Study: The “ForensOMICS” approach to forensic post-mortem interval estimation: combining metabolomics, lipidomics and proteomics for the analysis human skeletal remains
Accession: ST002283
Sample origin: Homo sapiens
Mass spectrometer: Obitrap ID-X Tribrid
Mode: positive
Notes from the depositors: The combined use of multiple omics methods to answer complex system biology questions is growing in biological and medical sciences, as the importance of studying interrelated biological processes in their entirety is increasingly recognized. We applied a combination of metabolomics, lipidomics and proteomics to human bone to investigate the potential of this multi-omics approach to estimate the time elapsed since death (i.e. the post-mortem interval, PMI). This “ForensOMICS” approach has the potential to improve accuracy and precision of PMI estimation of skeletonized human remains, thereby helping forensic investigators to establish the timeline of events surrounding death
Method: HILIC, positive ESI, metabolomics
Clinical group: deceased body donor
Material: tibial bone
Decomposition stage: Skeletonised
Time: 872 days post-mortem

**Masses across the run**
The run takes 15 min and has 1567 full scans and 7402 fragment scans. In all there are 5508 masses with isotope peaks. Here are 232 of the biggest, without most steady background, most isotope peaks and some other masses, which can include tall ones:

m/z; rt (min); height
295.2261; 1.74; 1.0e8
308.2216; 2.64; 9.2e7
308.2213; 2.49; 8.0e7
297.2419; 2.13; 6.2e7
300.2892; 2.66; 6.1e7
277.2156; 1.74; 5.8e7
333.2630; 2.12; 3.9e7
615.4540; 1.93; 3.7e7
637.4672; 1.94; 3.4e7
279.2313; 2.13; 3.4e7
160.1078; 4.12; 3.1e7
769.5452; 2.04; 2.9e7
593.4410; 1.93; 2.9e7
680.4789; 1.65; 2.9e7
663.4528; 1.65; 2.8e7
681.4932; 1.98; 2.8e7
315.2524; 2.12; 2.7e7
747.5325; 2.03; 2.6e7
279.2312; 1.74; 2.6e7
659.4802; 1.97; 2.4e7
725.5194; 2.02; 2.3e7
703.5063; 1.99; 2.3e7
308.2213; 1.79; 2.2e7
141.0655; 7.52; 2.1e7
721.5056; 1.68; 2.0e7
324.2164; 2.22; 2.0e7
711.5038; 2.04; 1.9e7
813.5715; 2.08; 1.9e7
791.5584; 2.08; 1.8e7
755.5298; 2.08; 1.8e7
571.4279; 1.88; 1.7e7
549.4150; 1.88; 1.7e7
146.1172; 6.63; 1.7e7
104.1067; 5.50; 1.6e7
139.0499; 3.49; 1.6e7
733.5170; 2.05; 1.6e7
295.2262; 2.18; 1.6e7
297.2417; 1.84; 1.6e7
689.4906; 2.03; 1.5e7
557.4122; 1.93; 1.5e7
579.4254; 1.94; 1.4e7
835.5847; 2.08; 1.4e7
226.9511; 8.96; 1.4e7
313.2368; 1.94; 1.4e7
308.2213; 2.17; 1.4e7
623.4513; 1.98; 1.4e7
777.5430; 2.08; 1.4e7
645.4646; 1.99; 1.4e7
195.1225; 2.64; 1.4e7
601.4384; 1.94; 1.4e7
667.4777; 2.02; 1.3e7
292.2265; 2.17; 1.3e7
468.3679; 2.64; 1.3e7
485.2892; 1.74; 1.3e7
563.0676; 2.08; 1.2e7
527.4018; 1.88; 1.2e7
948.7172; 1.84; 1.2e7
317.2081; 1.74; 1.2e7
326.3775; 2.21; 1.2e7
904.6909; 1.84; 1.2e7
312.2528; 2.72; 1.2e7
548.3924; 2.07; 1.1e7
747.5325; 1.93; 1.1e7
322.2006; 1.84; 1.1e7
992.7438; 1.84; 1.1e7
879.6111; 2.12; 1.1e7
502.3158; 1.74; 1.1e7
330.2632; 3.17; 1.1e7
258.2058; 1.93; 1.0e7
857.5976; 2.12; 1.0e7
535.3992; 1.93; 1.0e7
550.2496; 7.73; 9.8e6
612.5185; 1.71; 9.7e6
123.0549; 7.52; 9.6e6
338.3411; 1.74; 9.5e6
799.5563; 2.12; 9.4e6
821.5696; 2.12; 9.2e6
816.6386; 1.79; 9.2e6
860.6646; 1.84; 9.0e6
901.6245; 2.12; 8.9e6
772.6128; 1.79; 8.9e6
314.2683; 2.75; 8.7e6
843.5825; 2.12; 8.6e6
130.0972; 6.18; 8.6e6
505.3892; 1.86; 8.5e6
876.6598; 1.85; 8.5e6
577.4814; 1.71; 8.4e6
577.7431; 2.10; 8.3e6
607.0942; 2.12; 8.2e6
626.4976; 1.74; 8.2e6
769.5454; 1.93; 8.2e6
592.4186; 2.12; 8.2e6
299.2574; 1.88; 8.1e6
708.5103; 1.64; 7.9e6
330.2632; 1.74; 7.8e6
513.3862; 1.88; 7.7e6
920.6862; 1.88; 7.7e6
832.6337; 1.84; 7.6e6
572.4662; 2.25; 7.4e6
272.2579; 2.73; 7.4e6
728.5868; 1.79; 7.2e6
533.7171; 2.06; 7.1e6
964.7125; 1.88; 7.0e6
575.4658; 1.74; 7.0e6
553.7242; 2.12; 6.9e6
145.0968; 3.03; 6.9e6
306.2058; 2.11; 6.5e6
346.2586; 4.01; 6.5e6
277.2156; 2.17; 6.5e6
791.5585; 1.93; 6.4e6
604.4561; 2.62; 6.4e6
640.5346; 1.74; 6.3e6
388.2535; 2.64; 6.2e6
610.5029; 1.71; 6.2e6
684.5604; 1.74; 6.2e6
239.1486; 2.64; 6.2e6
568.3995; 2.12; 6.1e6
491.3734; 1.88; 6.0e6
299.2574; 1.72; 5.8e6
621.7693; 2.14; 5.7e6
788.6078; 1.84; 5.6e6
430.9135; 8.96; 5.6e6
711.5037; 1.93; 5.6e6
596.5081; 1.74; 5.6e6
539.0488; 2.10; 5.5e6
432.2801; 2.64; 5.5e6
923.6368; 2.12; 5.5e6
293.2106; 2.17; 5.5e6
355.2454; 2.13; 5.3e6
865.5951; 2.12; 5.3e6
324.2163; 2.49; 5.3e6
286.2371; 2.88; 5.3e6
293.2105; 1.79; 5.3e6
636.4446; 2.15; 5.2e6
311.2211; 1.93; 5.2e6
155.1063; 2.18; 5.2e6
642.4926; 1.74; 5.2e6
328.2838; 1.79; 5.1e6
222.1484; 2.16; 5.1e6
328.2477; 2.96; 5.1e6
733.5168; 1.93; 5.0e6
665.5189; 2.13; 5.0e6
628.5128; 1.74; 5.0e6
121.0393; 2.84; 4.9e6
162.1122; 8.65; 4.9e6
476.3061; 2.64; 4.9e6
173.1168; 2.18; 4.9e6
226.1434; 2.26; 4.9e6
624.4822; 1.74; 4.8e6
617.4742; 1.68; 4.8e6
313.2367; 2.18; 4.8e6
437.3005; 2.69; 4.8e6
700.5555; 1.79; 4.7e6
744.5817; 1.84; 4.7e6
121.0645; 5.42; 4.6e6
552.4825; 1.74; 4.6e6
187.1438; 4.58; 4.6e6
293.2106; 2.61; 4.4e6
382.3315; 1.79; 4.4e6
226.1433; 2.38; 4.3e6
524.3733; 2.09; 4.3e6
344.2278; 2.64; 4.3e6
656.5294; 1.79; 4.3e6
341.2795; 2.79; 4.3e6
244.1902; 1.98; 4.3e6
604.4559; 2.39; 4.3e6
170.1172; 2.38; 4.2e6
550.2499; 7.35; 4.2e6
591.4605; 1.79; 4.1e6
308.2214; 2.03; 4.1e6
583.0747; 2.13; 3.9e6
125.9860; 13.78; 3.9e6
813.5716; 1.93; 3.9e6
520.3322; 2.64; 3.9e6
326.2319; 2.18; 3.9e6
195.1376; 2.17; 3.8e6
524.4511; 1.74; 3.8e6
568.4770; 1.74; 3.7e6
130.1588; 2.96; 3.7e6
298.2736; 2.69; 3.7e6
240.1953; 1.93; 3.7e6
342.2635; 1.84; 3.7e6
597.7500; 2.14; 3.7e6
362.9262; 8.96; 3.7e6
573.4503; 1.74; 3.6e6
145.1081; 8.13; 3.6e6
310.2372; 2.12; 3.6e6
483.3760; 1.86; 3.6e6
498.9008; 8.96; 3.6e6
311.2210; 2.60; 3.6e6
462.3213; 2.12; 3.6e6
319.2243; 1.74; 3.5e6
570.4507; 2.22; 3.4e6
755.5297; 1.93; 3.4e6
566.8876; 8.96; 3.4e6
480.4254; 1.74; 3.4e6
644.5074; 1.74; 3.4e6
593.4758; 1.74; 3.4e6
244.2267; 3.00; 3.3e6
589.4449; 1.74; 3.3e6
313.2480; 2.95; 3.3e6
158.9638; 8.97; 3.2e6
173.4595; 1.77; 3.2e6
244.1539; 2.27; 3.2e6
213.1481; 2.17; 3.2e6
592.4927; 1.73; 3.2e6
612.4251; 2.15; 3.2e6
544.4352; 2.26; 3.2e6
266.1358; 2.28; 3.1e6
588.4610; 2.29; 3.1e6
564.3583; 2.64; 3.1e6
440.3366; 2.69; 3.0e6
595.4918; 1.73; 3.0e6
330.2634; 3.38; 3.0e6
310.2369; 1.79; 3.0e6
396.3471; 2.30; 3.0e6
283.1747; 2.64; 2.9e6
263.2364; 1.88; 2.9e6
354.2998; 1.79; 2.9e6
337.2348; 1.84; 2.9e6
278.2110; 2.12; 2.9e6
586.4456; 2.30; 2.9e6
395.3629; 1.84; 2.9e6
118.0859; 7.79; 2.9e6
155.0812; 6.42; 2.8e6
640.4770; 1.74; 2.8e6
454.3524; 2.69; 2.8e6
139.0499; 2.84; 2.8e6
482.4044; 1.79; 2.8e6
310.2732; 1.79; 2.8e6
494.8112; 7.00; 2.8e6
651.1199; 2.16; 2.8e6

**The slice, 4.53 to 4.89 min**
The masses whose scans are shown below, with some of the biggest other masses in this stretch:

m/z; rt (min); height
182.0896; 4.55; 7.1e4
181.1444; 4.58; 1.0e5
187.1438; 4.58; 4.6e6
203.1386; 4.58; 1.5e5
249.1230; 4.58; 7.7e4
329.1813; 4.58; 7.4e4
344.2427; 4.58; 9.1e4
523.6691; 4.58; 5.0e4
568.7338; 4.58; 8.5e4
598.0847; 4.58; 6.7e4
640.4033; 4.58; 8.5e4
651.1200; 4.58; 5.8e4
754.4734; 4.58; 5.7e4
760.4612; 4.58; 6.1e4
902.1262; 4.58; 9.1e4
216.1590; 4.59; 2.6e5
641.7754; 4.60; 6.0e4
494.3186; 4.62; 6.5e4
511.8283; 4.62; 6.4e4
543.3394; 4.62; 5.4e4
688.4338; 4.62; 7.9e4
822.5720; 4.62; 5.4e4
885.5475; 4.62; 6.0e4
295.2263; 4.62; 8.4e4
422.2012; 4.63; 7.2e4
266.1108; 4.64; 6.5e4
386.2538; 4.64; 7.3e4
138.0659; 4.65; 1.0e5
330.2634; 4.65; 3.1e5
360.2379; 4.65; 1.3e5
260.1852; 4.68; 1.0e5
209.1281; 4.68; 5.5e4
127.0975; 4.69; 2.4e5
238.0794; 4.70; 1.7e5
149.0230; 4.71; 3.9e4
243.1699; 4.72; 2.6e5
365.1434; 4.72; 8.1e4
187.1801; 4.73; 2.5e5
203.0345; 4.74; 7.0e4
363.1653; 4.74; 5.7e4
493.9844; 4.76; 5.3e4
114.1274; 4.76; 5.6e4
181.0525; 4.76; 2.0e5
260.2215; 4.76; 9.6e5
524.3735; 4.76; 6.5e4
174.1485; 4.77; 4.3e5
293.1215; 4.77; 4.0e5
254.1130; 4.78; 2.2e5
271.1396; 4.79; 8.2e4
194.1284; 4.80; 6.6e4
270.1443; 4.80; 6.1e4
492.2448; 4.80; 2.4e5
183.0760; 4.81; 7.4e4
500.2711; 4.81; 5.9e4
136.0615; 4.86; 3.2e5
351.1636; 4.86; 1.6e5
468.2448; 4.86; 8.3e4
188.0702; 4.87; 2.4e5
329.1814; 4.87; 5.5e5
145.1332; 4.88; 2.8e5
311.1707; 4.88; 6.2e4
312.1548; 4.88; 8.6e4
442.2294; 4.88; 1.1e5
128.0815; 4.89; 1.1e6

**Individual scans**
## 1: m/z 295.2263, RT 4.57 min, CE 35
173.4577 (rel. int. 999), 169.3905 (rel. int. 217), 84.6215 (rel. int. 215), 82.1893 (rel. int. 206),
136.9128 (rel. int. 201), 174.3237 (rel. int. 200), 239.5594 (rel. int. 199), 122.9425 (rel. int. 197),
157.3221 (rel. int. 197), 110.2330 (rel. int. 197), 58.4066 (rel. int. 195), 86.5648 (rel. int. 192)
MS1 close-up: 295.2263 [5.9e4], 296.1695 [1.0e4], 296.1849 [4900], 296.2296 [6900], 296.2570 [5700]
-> The ion is C18H31O3+. A better scan would help confirm this. Much of the strong signal is not assigned to this ion.

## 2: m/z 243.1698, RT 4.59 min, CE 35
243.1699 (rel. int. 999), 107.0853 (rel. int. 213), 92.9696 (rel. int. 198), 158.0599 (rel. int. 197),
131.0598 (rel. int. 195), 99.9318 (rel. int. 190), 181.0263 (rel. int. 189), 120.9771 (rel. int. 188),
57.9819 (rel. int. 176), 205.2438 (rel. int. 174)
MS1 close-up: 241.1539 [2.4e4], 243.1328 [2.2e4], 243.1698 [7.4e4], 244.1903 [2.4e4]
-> Tentative composition C12H23N2O3+. A better scan would help confirm this.

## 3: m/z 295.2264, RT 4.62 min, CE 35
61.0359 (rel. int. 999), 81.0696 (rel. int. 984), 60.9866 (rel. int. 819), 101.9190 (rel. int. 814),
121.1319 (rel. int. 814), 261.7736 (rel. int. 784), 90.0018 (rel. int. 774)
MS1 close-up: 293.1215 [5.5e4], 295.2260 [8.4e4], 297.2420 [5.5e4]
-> The ion is C18H31O3+. A better scan would help confirm this. Much of the strong signal is not assigned to this ion.

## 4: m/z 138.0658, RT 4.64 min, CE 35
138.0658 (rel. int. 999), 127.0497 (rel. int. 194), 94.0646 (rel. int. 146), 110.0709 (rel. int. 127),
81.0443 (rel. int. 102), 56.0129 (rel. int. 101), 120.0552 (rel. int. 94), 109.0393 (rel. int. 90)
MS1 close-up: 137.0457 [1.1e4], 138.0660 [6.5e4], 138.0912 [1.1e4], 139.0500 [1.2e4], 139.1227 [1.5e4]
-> C6H8N3O+; most likely C6H7N3O as [M+H]+. No structure assigned. Estimated probability 0.77.
Fragment ions: 138.0658 precursor; 120.0552 C6H6N3+ (H2O lost); 110.0709 C5H8N3+ (CO lost); 109.0393 C5H5N2O+ (CH3N lost); 81.0443 C4H5N2+ (C2H3NO lost); 56.0129 C2H2NO+ (C4H6N2 lost)

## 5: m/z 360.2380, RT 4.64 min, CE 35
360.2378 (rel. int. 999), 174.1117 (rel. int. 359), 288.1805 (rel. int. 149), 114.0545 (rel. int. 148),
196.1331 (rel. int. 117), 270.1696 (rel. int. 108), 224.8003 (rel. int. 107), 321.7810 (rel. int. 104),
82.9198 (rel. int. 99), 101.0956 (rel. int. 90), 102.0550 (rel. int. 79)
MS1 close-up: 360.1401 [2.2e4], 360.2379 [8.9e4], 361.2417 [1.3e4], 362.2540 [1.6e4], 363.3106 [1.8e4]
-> Unassigned.

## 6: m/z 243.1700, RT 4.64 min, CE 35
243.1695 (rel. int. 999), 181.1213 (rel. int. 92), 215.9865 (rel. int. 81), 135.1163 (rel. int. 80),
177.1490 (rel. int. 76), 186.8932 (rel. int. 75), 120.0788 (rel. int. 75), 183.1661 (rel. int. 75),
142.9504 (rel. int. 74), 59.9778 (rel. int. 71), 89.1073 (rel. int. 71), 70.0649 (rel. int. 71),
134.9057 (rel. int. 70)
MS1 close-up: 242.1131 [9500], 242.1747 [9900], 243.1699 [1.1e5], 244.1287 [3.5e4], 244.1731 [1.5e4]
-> Tentative composition C12H23N2O3+. A better scan would help confirm this.

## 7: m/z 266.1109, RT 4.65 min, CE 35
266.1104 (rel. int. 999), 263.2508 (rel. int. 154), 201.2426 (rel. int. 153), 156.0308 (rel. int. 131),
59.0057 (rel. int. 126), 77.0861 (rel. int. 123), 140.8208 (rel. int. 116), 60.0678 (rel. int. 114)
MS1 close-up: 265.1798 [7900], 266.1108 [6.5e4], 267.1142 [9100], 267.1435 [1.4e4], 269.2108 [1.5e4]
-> The ion is C10H17N3NaO4+. Another ion of the same compound would help confirm this.

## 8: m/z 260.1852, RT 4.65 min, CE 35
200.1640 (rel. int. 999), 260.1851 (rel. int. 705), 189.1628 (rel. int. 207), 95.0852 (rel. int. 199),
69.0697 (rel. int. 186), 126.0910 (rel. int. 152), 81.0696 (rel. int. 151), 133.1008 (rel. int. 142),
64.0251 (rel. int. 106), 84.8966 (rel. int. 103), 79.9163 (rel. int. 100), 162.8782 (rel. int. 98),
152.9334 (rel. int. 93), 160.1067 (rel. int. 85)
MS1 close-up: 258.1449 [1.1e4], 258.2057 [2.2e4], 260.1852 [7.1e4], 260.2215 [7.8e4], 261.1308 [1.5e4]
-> Tentative composition C13H26NO4+. Estimated probability 0.79. The spectrum may be mixed.
Fragment ions: 260.1851 precursor; 200.1640 C11H22NO2+ (C2H4O2 lost); 133.1008 C10H13+; 126.0910 C7H12NO+ (C6H14O3 lost); 95.0852 C7H11+ (C6H15NO4 lost); 81.0696 C6H9+ (C7H17NO4 lost); 69.0697 C5H9+ (C8H17NO4 lost)

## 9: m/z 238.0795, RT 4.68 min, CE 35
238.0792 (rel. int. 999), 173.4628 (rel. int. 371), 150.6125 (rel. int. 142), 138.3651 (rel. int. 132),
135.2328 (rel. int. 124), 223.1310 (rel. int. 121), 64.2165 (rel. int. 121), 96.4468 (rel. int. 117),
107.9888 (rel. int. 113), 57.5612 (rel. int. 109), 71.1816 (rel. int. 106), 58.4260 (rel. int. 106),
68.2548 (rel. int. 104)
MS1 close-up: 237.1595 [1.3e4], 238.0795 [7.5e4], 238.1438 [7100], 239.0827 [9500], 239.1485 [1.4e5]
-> Tentative composition C8H13N3NaO4+. A better scan would help confirm this. Much of the strong signal is not assigned to this ion.

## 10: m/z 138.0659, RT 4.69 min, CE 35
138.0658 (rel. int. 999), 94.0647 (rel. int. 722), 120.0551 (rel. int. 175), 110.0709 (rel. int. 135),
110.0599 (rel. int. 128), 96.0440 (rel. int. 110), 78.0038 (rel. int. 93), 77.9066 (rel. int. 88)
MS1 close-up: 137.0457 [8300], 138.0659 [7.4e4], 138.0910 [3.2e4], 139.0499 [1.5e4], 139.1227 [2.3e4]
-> C6H8N3O+; most likely C6H7N3O as [M+H]+. No structure assigned.

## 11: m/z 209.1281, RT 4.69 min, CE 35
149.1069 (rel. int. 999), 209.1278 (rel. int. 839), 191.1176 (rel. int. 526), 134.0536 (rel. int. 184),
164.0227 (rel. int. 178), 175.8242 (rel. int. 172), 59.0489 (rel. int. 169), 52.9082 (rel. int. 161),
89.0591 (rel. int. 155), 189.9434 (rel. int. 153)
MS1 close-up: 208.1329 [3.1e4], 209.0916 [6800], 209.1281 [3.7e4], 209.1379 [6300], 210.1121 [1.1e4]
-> The ion is C11H17N2O2+. Estimated probability 0.95.
Fragment ions: 209.1278 precursor; 191.1176 C11H15N2O+ (H2O lost); 149.1069 C9H13N2+ (C2H4O2 lost); 59.0489 C3H7O+ (C8H10N2O lost)

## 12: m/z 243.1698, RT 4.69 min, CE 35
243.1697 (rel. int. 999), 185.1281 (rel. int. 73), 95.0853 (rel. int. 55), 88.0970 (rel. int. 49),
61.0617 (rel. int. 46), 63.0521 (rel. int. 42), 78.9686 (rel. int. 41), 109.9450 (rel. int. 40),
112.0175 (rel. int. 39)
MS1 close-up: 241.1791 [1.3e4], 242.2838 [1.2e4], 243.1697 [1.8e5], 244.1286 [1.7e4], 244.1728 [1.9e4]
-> Tentative composition C12H23N2O3+. A better scan would help confirm this.

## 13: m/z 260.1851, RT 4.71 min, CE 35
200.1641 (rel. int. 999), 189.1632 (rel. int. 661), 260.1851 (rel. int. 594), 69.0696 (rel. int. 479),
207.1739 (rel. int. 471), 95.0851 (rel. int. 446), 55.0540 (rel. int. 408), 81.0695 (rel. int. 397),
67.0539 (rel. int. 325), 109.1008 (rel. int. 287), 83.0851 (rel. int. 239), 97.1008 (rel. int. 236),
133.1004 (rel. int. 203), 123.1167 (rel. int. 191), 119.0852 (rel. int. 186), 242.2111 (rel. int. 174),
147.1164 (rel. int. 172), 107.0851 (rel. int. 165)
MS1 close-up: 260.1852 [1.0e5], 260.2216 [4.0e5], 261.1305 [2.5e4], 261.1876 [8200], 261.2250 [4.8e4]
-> Tentative composition C13H26NO4+. Estimated probability 0.83. The spectrum may be mixed.
Fragment ions: 260.1851 precursor; 200.1641 C11H22NO2+ (C2H4O2 lost); 147.1164 C11H15+; 133.1004 C10H13+; 123.1167 C9H15+ (C4H11NO4 lost); 119.0852 C9H11+; 109.1008 C8H13+ (C5H13NO4 lost); 107.0851 C8H11+; 97.1008 C7H13+ (C6H13NO4 lost); 95.0851 C7H11+ (C6H15NO4 lost); 83.0851 C6H11+ (C7H15NO4 lost); 81.0695 C6H9+ (C7H17NO4 lost); 69.0696 C5H9+ (C8H17NO4 lost); 67.0539 C5H7+ (C8H19NO4 lost); 55.0540 C4H7+

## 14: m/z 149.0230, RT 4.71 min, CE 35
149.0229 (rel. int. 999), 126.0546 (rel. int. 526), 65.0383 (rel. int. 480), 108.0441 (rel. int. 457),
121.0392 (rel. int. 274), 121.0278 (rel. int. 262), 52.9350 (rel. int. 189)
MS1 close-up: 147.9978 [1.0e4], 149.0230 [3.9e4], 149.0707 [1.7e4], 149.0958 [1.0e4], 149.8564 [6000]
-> The ion is C8H5O3+.

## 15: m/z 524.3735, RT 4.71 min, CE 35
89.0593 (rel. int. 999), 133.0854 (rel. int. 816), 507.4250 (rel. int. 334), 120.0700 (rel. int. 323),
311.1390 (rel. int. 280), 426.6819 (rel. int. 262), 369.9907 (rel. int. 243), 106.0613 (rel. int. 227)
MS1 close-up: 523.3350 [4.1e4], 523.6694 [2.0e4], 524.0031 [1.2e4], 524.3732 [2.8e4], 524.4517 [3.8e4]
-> No annotation. The spectrum may be mixed.

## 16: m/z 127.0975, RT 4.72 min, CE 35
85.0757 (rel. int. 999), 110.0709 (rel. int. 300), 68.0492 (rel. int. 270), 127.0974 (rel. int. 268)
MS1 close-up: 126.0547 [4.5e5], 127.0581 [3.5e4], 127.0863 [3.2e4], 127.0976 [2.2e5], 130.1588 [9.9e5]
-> C5H11N4+; most likely C5H10N4 as [M+H]+. No structure assigned. Estimated probability 0.87.
Fragment ions: 127.0974 precursor; 110.0709 C5H8N3+ (NH3 lost); 85.0757 C4H9N2+ (CH2N2 lost); 68.0492 C4H6N+ (CH5N3 lost)
Structure candidates for C5H10N4 [M+H]+, most likely first: 2-(3-cyanopropyl)guanidine, N#CCCCN=C(N)N, p=0.49; 5,6-dihydro-1H-pyridazine-2-carboximidamide, N=C(N)N1C=CCCN1, p=0.04; none of these, p=0.47

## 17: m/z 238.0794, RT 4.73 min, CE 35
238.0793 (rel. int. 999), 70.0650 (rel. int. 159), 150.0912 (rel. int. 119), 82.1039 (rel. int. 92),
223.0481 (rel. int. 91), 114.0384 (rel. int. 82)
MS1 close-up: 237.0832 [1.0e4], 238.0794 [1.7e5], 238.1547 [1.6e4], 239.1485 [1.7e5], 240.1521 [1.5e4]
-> The ion is C8H13N3NaO4+. Another ion of the same compound would help confirm this.

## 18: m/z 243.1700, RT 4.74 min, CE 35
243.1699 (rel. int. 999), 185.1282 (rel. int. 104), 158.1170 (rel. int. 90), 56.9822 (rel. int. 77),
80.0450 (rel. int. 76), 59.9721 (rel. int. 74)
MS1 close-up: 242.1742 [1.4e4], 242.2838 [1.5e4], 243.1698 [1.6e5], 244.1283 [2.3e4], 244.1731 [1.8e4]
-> Tentative composition C12H23N2O3+.

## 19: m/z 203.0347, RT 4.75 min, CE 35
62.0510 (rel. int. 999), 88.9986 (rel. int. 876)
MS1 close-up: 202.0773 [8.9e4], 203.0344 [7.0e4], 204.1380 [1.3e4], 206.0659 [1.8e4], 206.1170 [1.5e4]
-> The ion is C6H12NaO4S+. Another ion of the same compound would help confirm this.

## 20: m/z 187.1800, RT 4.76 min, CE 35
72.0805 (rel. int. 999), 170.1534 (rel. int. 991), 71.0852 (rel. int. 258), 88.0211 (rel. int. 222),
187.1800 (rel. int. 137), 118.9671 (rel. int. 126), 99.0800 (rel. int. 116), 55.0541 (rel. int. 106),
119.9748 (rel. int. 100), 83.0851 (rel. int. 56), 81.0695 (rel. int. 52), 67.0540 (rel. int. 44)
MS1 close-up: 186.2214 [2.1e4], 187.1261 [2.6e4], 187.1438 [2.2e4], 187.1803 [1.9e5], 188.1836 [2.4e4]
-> C10H23N2O+; most likely C10H22N2O as [M+H]+. No structure assigned. Estimated probability 0.99.
Fragment ions: 187.1800 precursor; 170.1534 C10H20NO+ (NH3 lost); 99.0800 C6H11O+ (C4H12N2 lost); 83.0851 C6H11+ (C4H12N2O lost); 81.0695 C6H9+; 72.0805 C4H10N+ (C6H13NO lost); 71.0852 C5H11+ (C5H12N2O lost); 67.0540 C5H7+; 55.0541 C4H7+ (C6H16N2O lost)

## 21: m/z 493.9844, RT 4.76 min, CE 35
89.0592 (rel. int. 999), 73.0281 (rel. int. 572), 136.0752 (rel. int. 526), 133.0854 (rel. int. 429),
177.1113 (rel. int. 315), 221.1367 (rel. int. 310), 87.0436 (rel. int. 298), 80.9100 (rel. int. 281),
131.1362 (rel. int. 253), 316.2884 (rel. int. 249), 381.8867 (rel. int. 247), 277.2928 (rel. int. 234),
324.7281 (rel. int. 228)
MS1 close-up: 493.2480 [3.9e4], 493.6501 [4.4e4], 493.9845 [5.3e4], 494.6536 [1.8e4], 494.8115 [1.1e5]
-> Unknown. The spectrum may be mixed.

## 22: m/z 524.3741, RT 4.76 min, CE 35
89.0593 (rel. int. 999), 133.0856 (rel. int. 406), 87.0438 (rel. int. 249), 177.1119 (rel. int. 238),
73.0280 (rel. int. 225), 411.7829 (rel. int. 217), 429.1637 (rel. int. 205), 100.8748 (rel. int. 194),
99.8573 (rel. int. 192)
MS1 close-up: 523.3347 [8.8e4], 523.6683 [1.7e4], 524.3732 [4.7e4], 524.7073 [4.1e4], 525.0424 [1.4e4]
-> Unknown. The spectrum may be mixed.

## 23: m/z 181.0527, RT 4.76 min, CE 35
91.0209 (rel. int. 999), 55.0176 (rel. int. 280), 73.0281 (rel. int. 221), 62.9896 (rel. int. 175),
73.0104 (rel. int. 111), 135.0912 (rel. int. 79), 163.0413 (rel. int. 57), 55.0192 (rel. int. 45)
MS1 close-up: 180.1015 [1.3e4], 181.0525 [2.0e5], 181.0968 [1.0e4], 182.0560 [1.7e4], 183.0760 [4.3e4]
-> C6H13O4S+; most likely C6H12O4S as [M+H]+. No structure assigned. Estimated probability 0.98.
Fragment ions: 163.0413 C6H11O3S+ (H2O lost); 91.0209 C3H7OS+ (C3H6O3 lost); 73.0281 C3H5O2+ (C3H8O2S lost); 73.0104 C3H5S+ (C3H8O4 lost); 62.9896 CH3OS+ (C5H10O3 lost); 55.0176 C3H3O+
Structure candidates for C6H12O4S [M+H]+, most likely first: 3-propylsulfonylpropanoic acid, CCCS(=O)(=O)CCC(=O)O, p=0.24; O=C(O)CCS(=O)CCCO (in silico), p=0.03; none of these, p=0.73

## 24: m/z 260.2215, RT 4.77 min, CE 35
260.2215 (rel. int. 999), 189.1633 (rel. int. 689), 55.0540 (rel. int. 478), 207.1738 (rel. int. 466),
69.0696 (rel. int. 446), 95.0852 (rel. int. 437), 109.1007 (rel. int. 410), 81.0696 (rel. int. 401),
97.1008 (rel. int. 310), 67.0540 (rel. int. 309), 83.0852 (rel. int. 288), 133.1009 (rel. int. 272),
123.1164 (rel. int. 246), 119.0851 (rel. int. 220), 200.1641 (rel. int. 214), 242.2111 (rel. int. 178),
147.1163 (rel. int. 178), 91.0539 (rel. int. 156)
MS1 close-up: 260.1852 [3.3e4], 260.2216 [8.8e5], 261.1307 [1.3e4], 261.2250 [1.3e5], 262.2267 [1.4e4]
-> The ion is C14H30NO3+. Estimated probability 0.99.
Fragment ions: 260.2215 precursor; 242.2111 C14H28NO2+ (H2O lost); 207.1738 C14H23O+ (2 H2O + NH3 lost); 200.1641 C11H22NO2+ (C3H8O lost); 189.1633 C14H21+; 147.1163 C11H15+; 133.1009 C10H13+; 123.1164 C9H15+; 119.0851 C9H11+; 109.1007 C8H13+; 97.1008 C7H13+ (C7H17NO3 lost); 95.0852 C7H11+; 91.0539 C7H7+; 83.0852 C6H11+ (C8H19NO3 lost); 81.0696 C6H9+; 69.0696 C5H9+ (C9H21NO3 lost); 67.0540 C5H7+; 55.0540 C4H7+

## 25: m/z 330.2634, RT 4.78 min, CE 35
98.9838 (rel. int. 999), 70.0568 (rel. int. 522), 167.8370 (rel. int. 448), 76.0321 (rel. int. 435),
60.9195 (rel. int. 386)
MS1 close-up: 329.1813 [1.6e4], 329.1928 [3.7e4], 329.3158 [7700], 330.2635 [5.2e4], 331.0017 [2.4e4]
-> Tentative composition C18H36NO4+. Much of the strong signal is not assigned to this ion.

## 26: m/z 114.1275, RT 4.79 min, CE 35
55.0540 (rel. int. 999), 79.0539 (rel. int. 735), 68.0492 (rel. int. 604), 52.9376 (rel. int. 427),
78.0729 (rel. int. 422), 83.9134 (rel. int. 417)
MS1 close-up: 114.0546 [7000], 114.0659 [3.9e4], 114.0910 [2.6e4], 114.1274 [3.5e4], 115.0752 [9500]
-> The ion is C7H16N+. Possibly formed in the source. The spectrum may be mixed.

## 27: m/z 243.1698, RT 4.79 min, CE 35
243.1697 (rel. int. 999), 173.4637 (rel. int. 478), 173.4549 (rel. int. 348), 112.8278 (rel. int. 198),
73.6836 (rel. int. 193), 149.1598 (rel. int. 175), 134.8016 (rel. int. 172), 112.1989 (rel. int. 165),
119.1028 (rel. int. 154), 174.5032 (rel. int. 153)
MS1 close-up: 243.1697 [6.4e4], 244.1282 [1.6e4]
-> Tentative composition C12H23N2O3+. A better scan would help confirm this. Much of the strong signal is not assigned to this ion.

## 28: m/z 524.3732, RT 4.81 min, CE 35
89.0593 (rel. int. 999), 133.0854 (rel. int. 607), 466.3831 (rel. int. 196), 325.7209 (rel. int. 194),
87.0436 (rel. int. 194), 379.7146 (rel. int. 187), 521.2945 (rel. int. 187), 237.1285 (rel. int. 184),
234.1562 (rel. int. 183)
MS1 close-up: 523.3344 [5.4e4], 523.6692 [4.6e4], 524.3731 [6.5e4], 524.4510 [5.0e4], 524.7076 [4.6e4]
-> Not annotated. The spectrum may be mixed.

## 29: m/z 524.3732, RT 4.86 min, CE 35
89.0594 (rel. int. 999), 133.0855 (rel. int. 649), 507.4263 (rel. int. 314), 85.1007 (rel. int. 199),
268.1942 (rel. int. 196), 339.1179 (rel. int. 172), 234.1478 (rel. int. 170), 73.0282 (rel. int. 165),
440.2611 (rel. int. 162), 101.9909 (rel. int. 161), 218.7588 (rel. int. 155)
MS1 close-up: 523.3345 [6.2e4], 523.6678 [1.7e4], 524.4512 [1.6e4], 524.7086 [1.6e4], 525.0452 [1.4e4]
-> No annotation.

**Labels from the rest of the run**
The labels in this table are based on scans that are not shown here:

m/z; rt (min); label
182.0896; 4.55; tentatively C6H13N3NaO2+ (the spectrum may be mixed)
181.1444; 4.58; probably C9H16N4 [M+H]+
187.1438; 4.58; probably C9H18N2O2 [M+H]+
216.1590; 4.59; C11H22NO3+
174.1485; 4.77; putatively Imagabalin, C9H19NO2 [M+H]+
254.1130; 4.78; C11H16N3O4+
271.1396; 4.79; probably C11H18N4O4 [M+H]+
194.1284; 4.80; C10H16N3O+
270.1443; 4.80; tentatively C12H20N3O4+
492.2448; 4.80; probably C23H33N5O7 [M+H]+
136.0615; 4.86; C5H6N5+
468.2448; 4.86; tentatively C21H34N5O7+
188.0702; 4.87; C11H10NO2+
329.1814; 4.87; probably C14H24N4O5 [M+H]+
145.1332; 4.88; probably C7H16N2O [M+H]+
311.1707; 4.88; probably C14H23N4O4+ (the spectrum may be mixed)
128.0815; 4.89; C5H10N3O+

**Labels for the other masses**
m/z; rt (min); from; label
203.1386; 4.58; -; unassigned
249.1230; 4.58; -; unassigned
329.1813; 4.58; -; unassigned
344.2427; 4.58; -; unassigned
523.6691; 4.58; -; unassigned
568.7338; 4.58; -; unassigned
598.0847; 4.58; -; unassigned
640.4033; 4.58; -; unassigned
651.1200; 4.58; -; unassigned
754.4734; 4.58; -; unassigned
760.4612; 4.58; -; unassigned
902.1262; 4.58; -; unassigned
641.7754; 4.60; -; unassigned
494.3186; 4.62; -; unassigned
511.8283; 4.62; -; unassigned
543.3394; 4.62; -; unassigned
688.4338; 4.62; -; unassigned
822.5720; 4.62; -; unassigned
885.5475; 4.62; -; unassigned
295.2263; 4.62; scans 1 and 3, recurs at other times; probably C18H31O3+ (the spectrum may be mixed) (perhaps background, or a peak's tail)
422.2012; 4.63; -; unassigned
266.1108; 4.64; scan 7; probably C10H17N3NaO4+
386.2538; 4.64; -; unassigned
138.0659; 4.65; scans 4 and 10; probably C6H7N3O [M+H]+
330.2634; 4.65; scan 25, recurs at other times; tentatively C18H36NO4+ (the spectrum may be mixed) (perhaps background, or a peak's tail)
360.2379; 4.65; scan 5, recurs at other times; unassigned (perhaps background, or a peak's tail)
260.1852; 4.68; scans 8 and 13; tentatively C13H26NO4+ (the spectrum may be mixed)
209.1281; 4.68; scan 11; C11H17N2O2+
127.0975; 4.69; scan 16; probably C5H10N4 [M+H]+
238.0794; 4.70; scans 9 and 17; tentatively C8H13N3NaO4+ (the spectrum may be mixed)
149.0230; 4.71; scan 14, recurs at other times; probably C8H5O3+ (perhaps background, or a peak's tail)
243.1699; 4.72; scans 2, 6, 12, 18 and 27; tentatively C12H23N2O3+
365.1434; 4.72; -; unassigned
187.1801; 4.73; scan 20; probably C10H22N2O [M+H]+
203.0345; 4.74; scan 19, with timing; probably [M+Na]+ of the molecule that gives 181.0525 (C6H12O4S)
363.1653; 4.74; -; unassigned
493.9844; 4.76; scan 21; unassigned
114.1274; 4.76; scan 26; probably C7H16N+ (the spectrum may be mixed)
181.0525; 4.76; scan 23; probably C6H12O4S [M+H]+
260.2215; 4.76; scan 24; C14H30NO3+
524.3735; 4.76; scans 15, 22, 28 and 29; unassigned
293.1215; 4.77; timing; probably [M+Na]+ of the molecule that gives 271.1396 (C11H18N4O4)
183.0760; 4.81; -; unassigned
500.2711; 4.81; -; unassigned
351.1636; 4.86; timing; probably [M+Na]+ of the molecule that gives 329.1814 (C14H24N4O5)
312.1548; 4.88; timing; probably [M+H-NH3]+ of the molecule that gives 329.1814 (C14H24N4O5)
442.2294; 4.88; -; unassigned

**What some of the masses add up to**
- At 4.76 min, 2 masses probably come from one molecule, C6H12O4S: 181.0525 [M+H]+ and 203.0345 [M+Na]+.
- At 4.79 min, 2 masses probably come from one molecule, C11H18N4O4: 271.1396 [M+H]+ and 293.1215 [M+Na]+.
- At 4.87 min, 3 masses probably come from one molecule, C14H24N4O5: 329.1814 [M+H]+, 351.1636 [M+Na]+ and 312.1548 [M+H-NH3]+.